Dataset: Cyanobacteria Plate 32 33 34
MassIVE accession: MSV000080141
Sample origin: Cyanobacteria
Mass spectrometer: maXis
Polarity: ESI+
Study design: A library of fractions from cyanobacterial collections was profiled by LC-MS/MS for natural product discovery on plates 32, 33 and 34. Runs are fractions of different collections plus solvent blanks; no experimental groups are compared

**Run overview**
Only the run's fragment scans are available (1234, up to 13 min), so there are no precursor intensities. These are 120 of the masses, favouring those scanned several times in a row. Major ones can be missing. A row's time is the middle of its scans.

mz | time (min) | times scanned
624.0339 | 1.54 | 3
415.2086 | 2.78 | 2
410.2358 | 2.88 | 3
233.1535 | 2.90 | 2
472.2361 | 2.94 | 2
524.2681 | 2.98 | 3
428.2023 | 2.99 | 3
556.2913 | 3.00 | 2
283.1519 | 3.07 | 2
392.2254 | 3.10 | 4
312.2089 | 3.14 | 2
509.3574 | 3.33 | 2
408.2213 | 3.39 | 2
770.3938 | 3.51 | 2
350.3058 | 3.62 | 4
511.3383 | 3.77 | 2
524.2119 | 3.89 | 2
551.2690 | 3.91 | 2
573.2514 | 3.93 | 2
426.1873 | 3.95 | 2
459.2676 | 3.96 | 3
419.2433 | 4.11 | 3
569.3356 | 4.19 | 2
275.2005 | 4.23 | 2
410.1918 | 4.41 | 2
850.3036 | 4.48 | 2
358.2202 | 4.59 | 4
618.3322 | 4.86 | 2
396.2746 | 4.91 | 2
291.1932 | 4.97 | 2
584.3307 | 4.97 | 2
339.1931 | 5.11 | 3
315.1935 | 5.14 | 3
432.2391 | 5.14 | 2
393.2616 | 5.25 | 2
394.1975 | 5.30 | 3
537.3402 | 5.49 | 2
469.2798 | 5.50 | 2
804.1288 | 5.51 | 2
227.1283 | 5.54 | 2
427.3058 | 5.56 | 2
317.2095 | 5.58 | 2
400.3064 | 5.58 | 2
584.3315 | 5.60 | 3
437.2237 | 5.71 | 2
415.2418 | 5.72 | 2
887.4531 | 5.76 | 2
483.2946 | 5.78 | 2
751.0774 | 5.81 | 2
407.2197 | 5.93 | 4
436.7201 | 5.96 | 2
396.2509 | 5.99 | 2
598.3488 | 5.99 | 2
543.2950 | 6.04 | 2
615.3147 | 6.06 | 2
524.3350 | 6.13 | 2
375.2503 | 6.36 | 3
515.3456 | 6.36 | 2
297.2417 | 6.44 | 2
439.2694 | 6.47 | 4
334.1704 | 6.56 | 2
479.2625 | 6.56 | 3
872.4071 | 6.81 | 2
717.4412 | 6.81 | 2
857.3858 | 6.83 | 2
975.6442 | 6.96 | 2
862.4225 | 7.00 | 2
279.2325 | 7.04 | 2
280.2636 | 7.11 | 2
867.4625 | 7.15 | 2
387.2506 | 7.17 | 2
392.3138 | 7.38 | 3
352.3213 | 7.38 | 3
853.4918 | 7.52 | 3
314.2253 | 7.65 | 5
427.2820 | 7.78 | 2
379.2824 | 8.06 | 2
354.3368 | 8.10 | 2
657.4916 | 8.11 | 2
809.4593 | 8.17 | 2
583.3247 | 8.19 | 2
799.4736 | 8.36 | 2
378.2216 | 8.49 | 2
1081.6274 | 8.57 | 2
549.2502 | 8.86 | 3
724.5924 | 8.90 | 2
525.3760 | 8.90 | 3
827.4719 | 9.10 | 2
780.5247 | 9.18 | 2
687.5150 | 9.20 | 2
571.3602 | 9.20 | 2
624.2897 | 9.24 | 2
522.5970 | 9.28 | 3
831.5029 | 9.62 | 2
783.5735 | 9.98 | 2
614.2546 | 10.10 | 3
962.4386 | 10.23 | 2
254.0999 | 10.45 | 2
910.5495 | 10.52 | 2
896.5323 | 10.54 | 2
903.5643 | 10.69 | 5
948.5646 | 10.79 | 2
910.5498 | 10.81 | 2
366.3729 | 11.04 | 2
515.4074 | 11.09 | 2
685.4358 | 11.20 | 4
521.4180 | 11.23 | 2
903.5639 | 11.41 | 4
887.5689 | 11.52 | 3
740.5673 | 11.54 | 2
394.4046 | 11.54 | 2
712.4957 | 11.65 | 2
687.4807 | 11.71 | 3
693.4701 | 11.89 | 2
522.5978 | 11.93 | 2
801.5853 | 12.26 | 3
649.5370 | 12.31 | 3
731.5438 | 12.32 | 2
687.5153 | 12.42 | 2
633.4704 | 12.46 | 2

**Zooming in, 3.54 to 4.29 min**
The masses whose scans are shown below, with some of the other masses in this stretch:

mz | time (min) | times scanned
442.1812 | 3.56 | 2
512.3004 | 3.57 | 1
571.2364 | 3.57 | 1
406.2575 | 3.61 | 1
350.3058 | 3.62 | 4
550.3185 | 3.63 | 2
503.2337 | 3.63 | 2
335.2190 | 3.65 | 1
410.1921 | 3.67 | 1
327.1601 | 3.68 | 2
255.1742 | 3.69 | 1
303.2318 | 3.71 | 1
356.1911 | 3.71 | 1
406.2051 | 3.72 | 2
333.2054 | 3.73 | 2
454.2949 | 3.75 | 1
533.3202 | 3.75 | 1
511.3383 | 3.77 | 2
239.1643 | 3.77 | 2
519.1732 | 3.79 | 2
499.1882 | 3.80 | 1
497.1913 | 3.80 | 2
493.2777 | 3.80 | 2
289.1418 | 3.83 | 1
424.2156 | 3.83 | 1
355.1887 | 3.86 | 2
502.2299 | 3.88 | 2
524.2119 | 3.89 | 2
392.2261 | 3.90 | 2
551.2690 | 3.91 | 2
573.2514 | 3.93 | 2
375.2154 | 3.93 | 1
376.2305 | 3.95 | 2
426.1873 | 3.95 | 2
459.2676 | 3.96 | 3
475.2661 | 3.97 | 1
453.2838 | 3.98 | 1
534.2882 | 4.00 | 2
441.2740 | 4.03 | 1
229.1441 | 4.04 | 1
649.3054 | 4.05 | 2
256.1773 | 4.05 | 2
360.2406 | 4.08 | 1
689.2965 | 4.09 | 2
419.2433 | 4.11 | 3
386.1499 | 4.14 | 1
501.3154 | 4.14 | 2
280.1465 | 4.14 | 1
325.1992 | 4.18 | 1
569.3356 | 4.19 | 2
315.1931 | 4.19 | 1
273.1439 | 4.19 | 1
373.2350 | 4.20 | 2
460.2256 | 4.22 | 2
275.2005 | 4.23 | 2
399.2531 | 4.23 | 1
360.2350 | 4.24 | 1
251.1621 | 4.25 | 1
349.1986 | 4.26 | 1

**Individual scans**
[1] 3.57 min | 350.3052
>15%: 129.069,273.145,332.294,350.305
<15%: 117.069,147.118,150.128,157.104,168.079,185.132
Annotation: The ion is C22H40NO2+.

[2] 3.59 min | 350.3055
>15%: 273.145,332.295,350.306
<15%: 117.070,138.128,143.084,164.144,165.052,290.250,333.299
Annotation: The ion is C22H40NO2+.

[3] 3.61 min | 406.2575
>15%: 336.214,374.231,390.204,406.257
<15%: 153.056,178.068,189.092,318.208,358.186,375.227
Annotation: Precursor loses CH4O to 374.231. No formula scored well. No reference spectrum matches.

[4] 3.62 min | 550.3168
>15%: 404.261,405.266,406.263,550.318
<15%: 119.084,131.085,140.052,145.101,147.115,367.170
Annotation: By mass alone: 145.101 C11H13+, 131.085 C10H11+. Ranked ion formulas (unconfirmed): C28H49NNaO6S+, score 0.11. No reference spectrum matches.

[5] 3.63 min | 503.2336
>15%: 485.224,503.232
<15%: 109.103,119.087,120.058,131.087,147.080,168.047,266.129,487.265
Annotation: Precursor loses H2O to 485.224. No formula scored well. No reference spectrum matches.

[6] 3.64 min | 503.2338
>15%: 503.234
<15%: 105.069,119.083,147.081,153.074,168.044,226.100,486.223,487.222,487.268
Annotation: No formula scored well. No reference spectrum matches.

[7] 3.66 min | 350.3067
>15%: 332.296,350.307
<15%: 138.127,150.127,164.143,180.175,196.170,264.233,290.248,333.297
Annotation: C22H40NO2+; most likely C22H39NO2 as [M+H]+. No structure assigned.
Assigned peaks: 350.307 precursor | 332.296 C22H38NO+ (H2O lost) | 290.248 C19H32NO+ (C3H8O lost) | 264.233 C17H30NO+ (C5H10O lost) | 196.170 C12H22NO+ | 180.175 C12H22N+ | 164.143 C11H18N+ | 150.127 C10H16N+ | 138.127 C9H16N+

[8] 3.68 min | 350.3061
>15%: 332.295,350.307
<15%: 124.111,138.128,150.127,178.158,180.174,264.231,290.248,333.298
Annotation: C22H40NO2+; most likely C22H39NO2 as [M+H]+. No structure assigned.
Assigned peaks: 350.307 precursor | 332.295 C22H38NO+ (H2O lost) | 290.248 C19H32NO+ (C3H8O lost) | 264.231 C17H30NO+ (C5H10O lost) | 180.174 C12H22N+ | 178.158 C12H20N+ | 150.127 C10H16N+ | 138.128 C9H16N+ | 124.111 C8H14N+

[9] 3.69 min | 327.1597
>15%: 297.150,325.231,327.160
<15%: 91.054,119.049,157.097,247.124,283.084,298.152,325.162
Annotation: C20H23O4+; most likely C20H22O4 as [M+H]+. No structure assigned.

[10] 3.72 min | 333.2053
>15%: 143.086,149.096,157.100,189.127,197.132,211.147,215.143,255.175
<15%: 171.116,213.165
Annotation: The ion is C20H29O4+.
Assigned peaks: 255.175 C18H23O+ (C2H6O3 lost) | 215.143 C15H19O+ | 213.165 C16H21+ | 211.147 C16H19+ | 197.132 C15H17+ | 189.127 C13H17O+ | 171.116 C13H15+ | 157.100 C12H13+ | 149.096 C10H13O+ | 143.086 C11H11+

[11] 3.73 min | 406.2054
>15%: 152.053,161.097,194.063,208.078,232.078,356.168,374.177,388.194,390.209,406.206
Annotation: Precursor loses H2O to 388.194, CH4O to 374.177. Ranked ion formulas (unconfirmed): C22H32NO4S+, score 0.61. If C22H32NO4S+: peaks explained: 388.194 C22H30NO3S+, 374.177 C21H28NO3S+, 356.168 C21H26NO2S+, 232.078 C13H14NOS+, 208.078 C11H14NOS+, 194.063 C10H12NOS+, 161.097 C11H13O+, 152.053 C8H10NS+. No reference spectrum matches.

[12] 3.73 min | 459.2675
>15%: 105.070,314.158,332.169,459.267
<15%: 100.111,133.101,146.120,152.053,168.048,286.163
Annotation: Ion formula probably C26H39N2O3S+. A better scan would help confirm this.
Assigned peaks: 459.267 precursor | 332.169 C19H26NO2S+ | 314.158 C19H24NOS+ | 286.163 C18H24NS+ | 168.048 C8H10NOS+ | 152.053 C8H10NS+ | 133.101 C10H13+ | 105.070 C8H9+ | 100.111 C6H14N+

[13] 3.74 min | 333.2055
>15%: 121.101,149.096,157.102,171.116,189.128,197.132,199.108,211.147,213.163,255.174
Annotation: The ion is C20H29O4+.
Assigned peaks: 255.174 C18H23O+ (C2H6O3 lost) | 213.163 C16H21+ | 211.147 C16H19+ | 197.132 C15H17+ | 189.128 C13H17O+ | 171.116 C13H15+ | 157.102 C12H13+ | 149.096 C10H13O+ | 121.101 C9H13+

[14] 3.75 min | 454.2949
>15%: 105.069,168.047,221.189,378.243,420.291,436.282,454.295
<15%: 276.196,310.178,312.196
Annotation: The ion is C28H40NO4+.
Assigned peaks: 454.295 precursor | 436.282 C28H38NO3+ (H2O lost) | 378.243 C25H32NO2+ (C3H8O2 lost) | 312.196 C20H26NO2+ | 276.196 C17H26NO2+ | 221.189 C15H25O+ | 105.069 C8H9+

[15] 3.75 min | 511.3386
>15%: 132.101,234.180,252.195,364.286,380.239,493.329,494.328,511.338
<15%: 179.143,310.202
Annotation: Precursor loses H2O to 493.329. No formula scored well. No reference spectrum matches.

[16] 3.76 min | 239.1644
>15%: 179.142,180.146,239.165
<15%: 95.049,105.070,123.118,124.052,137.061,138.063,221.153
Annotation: Ion formula probably C14H23O3+.
Assigned peaks: 239.165 precursor | 221.153 C14H21O2+ (H2O lost) | 179.142 C12H19O+ (C2H4O2 lost) | 137.061 C8H9O2+ | 105.070 C8H9+ | 95.049 C6H7O+

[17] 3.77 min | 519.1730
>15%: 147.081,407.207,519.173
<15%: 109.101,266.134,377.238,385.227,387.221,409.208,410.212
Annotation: By mass alone: 109.101 C8H13+. No formula scored well. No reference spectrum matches.

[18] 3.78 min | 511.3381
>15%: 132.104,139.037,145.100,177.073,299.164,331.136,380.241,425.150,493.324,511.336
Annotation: No formula scored well. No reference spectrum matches.

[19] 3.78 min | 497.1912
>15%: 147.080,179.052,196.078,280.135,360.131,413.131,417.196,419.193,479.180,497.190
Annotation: Precursor loses H2O to 479.180. No formula scored well. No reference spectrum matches.

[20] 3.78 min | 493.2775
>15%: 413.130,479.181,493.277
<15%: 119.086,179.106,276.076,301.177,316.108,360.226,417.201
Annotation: Ion formula probably C25H42NaO8+. A better scan would help confirm this.

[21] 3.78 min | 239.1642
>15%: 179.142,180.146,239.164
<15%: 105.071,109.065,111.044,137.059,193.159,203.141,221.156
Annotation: Ion formula probably C14H23O3+.
Assigned peaks: 239.164 precursor | 193.159 C13H21O+ (CH2O2 lost) | 179.142 C12H19O+ (C2H4O2 lost) | 137.059 C8H9O2+ | 111.044 C6H7O2+ | 109.065 C7H9O+ | 105.071 C8H9+

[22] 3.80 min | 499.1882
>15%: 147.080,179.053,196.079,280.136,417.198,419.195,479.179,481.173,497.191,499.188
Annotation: No formula scored well. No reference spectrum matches.

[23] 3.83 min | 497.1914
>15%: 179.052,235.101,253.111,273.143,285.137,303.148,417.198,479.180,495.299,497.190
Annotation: Precursor loses H2O to 479.180. No formula scored well. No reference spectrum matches.

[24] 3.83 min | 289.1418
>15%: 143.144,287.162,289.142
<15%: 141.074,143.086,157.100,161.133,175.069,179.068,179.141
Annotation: Ion formula probably C15H22NaO4+.

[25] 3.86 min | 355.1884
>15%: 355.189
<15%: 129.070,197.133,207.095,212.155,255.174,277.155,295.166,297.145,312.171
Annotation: Ion formula probably C20H28NaO4+.
Assigned peaks: 355.189 precursor | 297.145 C17H22NaO3+ (C3H6O lost) | 295.166 C18H24NaO2+ (C2H4O2 lost) | 277.155 C18H22NaO+ (C2H6O3 lost) | 255.174 C18H23O+ | 197.133 C15H17+ | 129.070 C10H9+

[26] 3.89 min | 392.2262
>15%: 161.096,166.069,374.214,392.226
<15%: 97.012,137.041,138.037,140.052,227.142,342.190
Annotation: Ion formula probably C22H34NO3S+.
Assigned peaks: 392.226 precursor | 374.214 C22H32NO2S+ (H2O lost) | 342.190 C21H28NOS+ | 227.142 C16H19O+ | 166.069 C9H12NS+ | 161.096 C11H13O+ | 140.052 C7H10NS+ | 138.037 C7H8NS+ | 137.041 C8H9S+ | 97.012 C5H5S+

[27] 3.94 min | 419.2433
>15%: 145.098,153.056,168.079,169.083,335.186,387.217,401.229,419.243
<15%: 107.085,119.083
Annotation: C24H35O6+; most likely C24H34O6 as [M+H]+. No structure assigned.
Assigned peaks: 419.243 precursor | 401.229 C24H33O5+ (H2O lost) | 387.217 C23H31O5+ (CH4O lost) | 335.186 C19H27O5+ (C5H8O lost) | 168.079 C9H12O3+• | 153.056 C8H9O3+ | 107.085 C8H11+
Ranked candidates for C24H34O6 [M+H]+: Mexrenoic acid, COC(=O)C1CC2=CC(=O)CCC2(C)C2CCC3(C)C(CCC3(O)CCC(=O)O)C12 0.49 | COc1cc(CC(C)C(C)Cc2cc(OC)c(OC)c(OC)c2)cc(OC)c1OC 0.12 | COC1OC2CC13C(CCC1C3CCC3(C)C(C4=CC(=O)OC4)CCC13O)CC2O 0.04 | something else 0.35

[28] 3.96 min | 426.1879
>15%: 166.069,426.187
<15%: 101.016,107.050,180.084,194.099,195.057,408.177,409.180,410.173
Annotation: Precursor loses H2O to 408.177. By mass alone: 107.050 C7H7O+. No formula scored well. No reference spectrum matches.

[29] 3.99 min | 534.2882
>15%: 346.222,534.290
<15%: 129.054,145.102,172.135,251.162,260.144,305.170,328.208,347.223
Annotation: By mass alone: 145.102 C11H13+. No formula scored well. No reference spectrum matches.

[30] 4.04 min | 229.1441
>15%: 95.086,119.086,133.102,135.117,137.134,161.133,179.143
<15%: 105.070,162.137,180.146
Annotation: Ion formula probably C12H21O4+.

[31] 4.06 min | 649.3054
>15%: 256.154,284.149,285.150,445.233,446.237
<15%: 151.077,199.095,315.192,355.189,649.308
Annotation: C35H45N4O6S+; most likely C35H44N4O6S as [M+H]+. No structure assigned. Class: Carboxylic acids and derivatives.
Assigned peaks: 649.308 precursor | 315.192 C15H27N2O5+ | 284.149 C14H22NO5+ | 256.154 C13H22NO4+

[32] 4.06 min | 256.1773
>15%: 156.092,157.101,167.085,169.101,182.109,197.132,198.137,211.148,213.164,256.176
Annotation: No formula scored well. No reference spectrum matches.

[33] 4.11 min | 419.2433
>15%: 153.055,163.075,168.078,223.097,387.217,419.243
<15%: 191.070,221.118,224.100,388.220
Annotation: C24H35O6+; most likely C24H34O6 as [M+H]+. No structure assigned. A better scan would help confirm this.
Assigned peaks: 419.243 precursor | 387.217 C23H31O5+ (CH4O lost) | 223.097 C12H15O4+ | 221.118 C13H17O3+ | 191.070 C11H11O3+ | 168.078 C9H12O3+• | 163.075 C10H11O2+ | 153.055 C8H9O3+
Ranked candidates for C24H34O6 [M+H]+: Mexrenoic acid, COC(=O)C1CC2=CC(=O)CCC2(C)C2CCC3(C)C(CCC3(O)CCC(=O)O)C12 0.35 | COc1cc(CC(C)C(C)Cc2cc(OC)c(OC)c(OC)c2)cc(OC)c1OC 0.09 | COC1OC2CC13C(CCC1C3CCC3(C)C(C4=CC(=O)OC4)CCC13O)CC2O 0.03 | something else 0.53

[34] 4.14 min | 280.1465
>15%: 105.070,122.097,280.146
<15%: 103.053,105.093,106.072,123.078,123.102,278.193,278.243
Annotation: By mass alone: 122.097 C8H12N+, 105.070 C8H9+. Ranked ion formulas (unconfirmed): C17H18N3O+, score 0.12. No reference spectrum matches.

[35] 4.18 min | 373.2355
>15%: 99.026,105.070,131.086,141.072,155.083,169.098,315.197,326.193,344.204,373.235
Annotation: The ion is C21H34NaO4+. This ion alone may not settle the call.

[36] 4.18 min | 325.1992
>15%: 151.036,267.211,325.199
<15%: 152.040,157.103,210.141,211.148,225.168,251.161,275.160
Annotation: No formula scored well. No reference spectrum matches.

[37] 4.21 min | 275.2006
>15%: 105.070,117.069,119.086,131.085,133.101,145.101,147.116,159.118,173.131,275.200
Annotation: The ion is C18H27O2+.
Assigned peaks: 275.200 precursor | 173.131 C13H17+ | 147.116 C11H15+ | 145.101 C11H13+ | 133.101 C10H13+ | 131.085 C10H11+ | 119.086 C9H11+ | 117.069 C9H9+ | 105.070 C8H9+

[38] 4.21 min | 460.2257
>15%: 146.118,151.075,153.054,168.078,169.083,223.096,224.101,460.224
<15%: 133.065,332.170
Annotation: No formula scored well. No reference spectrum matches.

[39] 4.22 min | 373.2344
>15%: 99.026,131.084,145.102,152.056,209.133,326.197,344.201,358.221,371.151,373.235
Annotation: By mass alone: 145.102 C11H13+. No formula scored well. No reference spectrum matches.

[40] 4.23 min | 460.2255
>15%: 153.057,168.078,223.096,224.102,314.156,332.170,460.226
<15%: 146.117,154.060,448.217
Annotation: No formula scored well. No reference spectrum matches.

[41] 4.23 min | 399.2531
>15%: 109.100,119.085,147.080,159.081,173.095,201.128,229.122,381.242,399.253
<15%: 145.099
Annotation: The ion is C25H35O4+. Class: Prenol lipids.
Assigned peaks: 399.253 precursor | 381.242 C25H33O3+ (H2O lost) | 229.122 C15H17O2+ | 201.128 C14H17O+ | 173.095 C12H13O+ | 159.081 C11H11O+ | 147.080 C10H11O+ | 119.085 C9H11+ | 109.100 C8H13+

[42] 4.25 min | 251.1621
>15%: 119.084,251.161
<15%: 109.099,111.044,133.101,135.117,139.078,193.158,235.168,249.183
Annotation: Ion formula probably C13H24NaO3+.
Assigned peaks: 251.161 precursor | 193.158 C13H21O+ | 135.117 C10H15+ | 133.101 C10H13+ | 119.084 C9H11+ | 111.044 C6H7O2+
Ranked candidates for C13H24O3 [M+Na]+: CCCCCC(=O)CCCCCC(=O)OC 0.06 | 2-acetoxy-5-undecanone, CCCCCCC(=O)CCC(C)OC(C)=O 0.05 | Ethyl 6-oxoundecanoate, CCCCCC(=O)CCCCC(=O)OCC 0.04 | ethyl 7-oxoundecanoate, CCCCC(=O)CCCCCC(=O)OCC 0.04 | something else 0.81

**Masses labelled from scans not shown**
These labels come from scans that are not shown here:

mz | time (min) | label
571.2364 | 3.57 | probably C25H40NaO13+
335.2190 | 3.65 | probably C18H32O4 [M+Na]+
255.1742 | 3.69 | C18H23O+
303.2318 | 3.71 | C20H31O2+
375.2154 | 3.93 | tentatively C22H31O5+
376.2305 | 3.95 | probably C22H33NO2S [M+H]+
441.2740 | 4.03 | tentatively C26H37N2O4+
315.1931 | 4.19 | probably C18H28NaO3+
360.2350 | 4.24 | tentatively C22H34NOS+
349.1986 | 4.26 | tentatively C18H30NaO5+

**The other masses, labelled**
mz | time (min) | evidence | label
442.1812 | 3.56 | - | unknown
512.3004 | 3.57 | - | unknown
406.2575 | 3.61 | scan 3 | unknown
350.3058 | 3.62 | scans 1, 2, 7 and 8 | probably C22H39NO2 [M+H]+
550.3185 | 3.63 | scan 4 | unknown
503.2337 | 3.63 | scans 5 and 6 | unknown
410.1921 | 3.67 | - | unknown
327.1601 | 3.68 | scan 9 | probably C20H22O4 [M+H]+
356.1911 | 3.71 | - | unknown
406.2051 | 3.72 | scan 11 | unknown
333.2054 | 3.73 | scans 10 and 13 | C20H29O4+
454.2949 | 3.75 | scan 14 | C28H40NO4+
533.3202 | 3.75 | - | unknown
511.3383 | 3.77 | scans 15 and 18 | unknown
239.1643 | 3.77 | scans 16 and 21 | tentatively C14H23O3+
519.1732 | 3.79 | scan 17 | unknown
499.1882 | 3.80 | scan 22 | unknown
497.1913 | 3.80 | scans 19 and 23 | unknown
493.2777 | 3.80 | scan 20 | tentatively C25H42NaO8+
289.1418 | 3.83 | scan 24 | tentatively C15H22NaO4+
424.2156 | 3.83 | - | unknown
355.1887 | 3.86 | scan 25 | tentatively C20H28NaO4+
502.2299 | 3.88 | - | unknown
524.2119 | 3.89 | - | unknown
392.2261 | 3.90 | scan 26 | tentatively C22H34NO3S+
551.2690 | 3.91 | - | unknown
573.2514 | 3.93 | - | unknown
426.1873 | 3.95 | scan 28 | unknown
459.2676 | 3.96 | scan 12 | tentatively C26H39N2O3S+
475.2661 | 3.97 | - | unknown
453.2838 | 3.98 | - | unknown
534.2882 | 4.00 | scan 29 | unknown
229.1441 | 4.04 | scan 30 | tentatively C12H21O4+
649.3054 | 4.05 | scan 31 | probably C35H44N4O6S [M+H]+
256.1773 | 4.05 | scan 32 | unknown
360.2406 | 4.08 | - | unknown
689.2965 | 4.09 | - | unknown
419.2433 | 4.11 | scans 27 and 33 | probably C24H34O6 [M+H]+
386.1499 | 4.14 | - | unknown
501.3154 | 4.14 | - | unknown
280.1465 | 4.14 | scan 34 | unknown
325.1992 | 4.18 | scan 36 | unknown
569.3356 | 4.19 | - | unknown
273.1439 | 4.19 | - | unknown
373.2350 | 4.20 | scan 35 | probably C21H34NaO4+
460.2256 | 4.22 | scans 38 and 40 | unknown
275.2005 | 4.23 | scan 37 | C18H27O2+
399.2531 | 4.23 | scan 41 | C25H35O4+
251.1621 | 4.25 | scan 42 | tentatively C13H24NaO3+